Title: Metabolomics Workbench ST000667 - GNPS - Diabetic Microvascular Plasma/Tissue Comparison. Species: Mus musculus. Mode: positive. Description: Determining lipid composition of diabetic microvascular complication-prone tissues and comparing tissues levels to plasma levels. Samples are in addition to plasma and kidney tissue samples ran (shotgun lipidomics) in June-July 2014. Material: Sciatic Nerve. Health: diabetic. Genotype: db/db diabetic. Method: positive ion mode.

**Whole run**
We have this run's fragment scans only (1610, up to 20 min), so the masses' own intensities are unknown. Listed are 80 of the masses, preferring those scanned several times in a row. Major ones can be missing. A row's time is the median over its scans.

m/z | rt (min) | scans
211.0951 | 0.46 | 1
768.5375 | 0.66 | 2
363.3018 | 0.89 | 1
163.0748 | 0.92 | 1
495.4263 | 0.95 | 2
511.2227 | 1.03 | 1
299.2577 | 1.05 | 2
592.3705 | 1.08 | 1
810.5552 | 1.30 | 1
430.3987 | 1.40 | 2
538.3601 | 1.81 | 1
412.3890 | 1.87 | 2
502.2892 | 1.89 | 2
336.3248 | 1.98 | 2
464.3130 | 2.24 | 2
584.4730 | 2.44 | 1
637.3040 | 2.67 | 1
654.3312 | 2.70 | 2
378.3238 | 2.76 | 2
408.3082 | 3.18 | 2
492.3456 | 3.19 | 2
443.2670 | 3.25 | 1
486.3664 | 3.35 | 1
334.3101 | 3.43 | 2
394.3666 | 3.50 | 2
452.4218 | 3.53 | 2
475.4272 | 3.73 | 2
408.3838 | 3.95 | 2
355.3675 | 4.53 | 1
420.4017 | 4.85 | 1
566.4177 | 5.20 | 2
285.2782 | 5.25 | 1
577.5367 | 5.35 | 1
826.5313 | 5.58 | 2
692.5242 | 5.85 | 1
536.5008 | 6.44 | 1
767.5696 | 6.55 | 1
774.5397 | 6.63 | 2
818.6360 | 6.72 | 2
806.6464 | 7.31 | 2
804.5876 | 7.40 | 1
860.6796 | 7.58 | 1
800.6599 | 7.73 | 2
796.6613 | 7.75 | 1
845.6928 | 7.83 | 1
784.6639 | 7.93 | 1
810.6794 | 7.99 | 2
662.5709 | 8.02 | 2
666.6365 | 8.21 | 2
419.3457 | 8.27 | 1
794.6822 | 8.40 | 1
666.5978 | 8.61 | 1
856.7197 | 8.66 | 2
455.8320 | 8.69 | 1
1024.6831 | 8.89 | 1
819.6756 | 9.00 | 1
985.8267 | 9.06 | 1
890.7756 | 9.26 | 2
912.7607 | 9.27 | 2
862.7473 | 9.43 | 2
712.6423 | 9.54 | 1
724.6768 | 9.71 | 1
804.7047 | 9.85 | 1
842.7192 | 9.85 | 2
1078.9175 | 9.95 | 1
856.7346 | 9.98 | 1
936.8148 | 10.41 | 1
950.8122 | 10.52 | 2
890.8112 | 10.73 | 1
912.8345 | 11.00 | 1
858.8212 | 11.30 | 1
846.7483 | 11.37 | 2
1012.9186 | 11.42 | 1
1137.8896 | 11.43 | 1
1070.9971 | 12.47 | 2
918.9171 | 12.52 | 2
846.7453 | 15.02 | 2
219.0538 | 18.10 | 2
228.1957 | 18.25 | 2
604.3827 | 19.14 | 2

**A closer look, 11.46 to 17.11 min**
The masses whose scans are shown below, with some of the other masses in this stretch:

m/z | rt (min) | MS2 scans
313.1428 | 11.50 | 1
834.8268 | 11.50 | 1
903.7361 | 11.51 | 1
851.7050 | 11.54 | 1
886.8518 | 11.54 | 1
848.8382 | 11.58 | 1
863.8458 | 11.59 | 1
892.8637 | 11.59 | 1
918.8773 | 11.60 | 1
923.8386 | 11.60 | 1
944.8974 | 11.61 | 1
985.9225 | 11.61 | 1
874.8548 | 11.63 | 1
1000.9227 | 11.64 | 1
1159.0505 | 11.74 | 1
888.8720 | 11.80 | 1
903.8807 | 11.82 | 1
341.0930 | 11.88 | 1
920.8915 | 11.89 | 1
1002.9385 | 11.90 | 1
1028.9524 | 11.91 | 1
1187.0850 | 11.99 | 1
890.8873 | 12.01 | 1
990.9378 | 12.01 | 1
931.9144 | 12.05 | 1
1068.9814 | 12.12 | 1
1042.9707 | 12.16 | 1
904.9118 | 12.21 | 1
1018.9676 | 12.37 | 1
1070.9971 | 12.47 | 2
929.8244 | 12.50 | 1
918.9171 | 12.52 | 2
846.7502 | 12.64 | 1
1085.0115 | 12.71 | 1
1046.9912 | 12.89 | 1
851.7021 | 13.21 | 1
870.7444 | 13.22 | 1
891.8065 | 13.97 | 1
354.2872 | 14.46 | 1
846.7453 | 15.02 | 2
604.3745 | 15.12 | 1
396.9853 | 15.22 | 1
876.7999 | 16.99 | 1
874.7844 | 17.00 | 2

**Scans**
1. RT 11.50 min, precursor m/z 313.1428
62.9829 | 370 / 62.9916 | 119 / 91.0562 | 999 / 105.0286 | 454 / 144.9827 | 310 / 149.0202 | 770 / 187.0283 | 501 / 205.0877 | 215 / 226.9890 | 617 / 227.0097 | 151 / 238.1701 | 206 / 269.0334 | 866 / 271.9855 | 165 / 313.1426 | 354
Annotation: Ion formula probably C19H21O4+. A better scan would help confirm this. Much of the strong signal is not assigned to this ion.

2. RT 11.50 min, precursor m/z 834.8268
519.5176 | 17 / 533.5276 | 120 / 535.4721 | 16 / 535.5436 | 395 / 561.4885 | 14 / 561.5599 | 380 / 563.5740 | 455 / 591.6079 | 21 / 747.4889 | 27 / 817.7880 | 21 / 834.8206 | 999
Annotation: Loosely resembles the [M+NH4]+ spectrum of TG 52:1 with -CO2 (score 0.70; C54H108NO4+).

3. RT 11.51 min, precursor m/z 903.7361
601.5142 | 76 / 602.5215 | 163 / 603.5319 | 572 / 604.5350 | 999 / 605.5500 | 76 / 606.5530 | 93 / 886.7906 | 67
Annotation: Composition C57H100NaO6+; not identified further. Another ion of the same compound would help confirm this.

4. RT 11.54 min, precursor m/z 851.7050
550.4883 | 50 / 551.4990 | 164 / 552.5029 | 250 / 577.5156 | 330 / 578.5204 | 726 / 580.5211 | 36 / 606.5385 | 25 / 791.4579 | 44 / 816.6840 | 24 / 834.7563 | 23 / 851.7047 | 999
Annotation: Composition C53H96NaO6+; not identified further. Another ion of the same compound would help confirm this.

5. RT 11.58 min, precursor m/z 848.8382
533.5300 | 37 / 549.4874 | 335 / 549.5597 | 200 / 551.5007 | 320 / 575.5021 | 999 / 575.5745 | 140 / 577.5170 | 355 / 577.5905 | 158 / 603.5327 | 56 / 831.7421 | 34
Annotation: Ion formula probably C55H110NO4+. Another ion of the same compound would help confirm this.

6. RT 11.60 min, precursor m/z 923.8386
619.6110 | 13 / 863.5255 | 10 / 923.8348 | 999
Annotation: Composition C59H112NaO5+; not identified further. Another ion of the same compound would help confirm this.

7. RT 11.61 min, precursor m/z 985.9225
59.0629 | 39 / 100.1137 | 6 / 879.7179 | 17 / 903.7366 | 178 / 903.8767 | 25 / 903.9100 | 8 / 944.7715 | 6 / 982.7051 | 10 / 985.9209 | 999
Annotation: Ion formula probably C63H121N2O5+. Another ion of the same compound would help confirm this.

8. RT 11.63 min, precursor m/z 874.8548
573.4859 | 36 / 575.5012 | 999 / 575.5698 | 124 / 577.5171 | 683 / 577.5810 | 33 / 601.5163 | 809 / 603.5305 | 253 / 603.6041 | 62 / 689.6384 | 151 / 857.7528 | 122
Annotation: Ion formula probably C57H112NO4+. Another ion of the same compound would help confirm this.

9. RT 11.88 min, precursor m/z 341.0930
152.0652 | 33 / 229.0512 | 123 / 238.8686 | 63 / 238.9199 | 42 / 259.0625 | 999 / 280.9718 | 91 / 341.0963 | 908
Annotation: Formula candidates: C18H17N2O3S+ 0.18.

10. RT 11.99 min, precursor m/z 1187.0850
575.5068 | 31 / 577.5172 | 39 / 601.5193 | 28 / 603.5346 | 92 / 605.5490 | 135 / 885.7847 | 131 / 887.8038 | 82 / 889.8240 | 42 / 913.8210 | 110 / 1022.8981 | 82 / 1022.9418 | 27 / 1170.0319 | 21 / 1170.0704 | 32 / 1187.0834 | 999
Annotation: Ion formula probably C75H144NO8+.

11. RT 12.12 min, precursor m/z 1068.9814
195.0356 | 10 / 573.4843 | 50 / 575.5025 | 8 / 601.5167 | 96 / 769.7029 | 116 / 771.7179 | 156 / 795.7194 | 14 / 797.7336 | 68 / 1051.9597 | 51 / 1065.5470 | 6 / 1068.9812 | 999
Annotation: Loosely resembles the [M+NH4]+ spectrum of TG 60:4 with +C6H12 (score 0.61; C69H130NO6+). Losses from the precursor: NH3 to 1051.9597.

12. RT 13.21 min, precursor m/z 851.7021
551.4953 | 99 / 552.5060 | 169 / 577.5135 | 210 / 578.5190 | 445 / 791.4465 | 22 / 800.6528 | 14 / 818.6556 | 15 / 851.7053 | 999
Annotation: Ion formula probably C53H96NaO6+. Another ion of the same compound would help confirm this.

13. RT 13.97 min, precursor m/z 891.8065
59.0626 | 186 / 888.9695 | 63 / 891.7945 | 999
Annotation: Composition C55H107N2O6+; not identified further. Another ion of the same compound would help confirm this.

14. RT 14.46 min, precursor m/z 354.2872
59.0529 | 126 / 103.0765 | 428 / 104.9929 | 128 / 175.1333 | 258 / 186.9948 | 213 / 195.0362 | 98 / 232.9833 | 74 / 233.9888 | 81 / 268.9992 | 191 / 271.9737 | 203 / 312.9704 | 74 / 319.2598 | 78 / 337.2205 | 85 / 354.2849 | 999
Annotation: Fragments with one fitting formula: 103.0765 C5H11O2+.

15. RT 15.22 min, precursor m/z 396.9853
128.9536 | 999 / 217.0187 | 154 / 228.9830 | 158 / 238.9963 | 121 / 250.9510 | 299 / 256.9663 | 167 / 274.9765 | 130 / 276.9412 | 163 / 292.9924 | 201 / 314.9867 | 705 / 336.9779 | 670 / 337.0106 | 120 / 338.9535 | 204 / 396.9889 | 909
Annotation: Likely inorganic or metal-containing ion.

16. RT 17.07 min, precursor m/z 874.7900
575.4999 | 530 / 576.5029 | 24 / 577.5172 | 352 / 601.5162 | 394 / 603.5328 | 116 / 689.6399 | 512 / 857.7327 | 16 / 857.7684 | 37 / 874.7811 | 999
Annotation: Composition C55H104NO6+; not identified further.

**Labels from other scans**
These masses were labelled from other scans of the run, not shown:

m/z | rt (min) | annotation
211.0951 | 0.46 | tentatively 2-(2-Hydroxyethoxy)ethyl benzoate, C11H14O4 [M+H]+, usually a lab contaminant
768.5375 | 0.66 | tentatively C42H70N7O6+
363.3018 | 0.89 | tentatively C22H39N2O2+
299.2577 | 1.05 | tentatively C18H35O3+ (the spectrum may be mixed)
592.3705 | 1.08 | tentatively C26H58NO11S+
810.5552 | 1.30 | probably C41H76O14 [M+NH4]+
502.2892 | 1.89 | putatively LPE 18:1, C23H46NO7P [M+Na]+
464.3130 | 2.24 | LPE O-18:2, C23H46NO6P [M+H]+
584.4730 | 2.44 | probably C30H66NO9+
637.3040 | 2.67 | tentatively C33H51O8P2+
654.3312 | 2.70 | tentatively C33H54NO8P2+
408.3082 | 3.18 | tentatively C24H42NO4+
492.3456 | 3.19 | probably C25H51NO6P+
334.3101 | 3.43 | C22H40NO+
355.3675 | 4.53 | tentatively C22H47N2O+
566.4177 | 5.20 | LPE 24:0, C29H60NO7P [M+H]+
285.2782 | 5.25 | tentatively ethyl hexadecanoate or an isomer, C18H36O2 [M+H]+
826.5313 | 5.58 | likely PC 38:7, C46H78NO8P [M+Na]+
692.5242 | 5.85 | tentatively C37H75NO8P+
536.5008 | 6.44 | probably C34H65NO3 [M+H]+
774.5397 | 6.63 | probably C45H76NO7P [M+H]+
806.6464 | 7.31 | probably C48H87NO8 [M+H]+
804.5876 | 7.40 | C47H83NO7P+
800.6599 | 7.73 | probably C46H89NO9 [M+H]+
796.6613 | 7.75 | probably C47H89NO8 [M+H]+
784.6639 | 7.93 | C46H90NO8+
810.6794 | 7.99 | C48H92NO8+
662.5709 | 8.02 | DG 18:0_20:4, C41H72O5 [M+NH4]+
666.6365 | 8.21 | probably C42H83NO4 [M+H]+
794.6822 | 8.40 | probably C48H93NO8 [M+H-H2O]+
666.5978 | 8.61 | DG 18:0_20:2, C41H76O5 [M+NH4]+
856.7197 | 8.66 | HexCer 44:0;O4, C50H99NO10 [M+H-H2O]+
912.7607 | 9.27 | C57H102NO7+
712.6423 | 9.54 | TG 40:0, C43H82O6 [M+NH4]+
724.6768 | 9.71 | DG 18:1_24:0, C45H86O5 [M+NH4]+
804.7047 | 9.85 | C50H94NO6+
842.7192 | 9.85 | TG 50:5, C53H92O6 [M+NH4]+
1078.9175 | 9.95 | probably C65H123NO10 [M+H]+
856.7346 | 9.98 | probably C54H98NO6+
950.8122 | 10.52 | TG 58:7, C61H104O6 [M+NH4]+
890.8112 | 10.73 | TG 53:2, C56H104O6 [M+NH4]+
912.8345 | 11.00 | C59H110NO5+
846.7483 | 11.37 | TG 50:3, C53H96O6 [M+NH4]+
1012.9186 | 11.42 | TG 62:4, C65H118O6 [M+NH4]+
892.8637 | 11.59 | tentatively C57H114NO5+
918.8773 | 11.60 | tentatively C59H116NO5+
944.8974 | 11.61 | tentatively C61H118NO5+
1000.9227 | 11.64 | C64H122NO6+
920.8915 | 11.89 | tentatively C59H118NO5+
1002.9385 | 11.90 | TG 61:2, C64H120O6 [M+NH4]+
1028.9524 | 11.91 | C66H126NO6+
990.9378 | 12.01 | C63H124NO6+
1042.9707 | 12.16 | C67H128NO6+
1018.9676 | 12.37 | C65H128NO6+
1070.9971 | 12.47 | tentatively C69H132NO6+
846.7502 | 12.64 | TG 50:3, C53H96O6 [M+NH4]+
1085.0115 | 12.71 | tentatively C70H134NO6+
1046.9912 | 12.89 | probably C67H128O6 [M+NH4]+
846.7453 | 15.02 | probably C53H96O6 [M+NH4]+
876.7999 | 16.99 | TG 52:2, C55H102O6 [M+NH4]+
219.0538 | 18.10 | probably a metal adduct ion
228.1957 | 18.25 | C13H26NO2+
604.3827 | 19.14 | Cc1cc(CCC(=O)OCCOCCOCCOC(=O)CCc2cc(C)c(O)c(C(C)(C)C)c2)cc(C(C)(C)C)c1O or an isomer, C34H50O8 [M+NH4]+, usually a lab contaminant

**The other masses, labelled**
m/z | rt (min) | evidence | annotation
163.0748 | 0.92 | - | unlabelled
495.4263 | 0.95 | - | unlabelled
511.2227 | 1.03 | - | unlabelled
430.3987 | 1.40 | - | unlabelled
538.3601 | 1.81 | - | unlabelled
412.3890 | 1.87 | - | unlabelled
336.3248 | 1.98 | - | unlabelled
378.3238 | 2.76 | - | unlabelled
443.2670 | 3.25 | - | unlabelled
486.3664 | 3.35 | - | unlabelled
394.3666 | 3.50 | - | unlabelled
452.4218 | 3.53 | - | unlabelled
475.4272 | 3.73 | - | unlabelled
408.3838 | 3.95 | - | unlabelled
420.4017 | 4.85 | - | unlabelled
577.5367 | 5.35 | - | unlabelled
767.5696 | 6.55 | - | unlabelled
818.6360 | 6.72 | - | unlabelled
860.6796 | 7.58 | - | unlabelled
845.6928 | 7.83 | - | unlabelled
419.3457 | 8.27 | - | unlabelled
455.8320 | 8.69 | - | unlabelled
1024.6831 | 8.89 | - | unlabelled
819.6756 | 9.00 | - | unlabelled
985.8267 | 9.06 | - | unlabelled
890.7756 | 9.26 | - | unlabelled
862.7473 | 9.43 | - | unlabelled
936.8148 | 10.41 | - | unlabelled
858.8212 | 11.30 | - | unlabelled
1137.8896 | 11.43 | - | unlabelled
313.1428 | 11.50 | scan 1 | tentatively C19H21O4+ (the spectrum may be mixed)
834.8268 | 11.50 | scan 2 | unlabelled
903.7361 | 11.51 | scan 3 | probably C57H100NaO6+
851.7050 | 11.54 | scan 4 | probably C53H96NaO6+
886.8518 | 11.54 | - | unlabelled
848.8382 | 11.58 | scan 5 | tentatively C55H110NO4+
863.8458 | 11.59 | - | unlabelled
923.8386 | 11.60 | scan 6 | probably C59H112NaO5+
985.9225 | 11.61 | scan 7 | tentatively C63H121N2O5+
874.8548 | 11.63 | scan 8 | tentatively C57H112NO4+
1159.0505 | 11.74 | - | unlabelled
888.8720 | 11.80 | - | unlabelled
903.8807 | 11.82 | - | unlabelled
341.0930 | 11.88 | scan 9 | unlabelled
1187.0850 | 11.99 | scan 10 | tentatively C75H144NO8+
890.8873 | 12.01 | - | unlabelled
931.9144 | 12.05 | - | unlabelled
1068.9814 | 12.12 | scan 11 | unlabelled
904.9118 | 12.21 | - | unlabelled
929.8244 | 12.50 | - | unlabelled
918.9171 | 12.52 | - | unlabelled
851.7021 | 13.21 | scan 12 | tentatively C53H96NaO6+
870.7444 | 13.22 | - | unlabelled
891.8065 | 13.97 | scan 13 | probably C55H107N2O6+
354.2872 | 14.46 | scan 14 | unlabelled
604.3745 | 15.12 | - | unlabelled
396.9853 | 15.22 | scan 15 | probably an inorganic or metal-containing ion
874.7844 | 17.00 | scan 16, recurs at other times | probably C55H104NO6+ (perhaps background, or a peak's tail)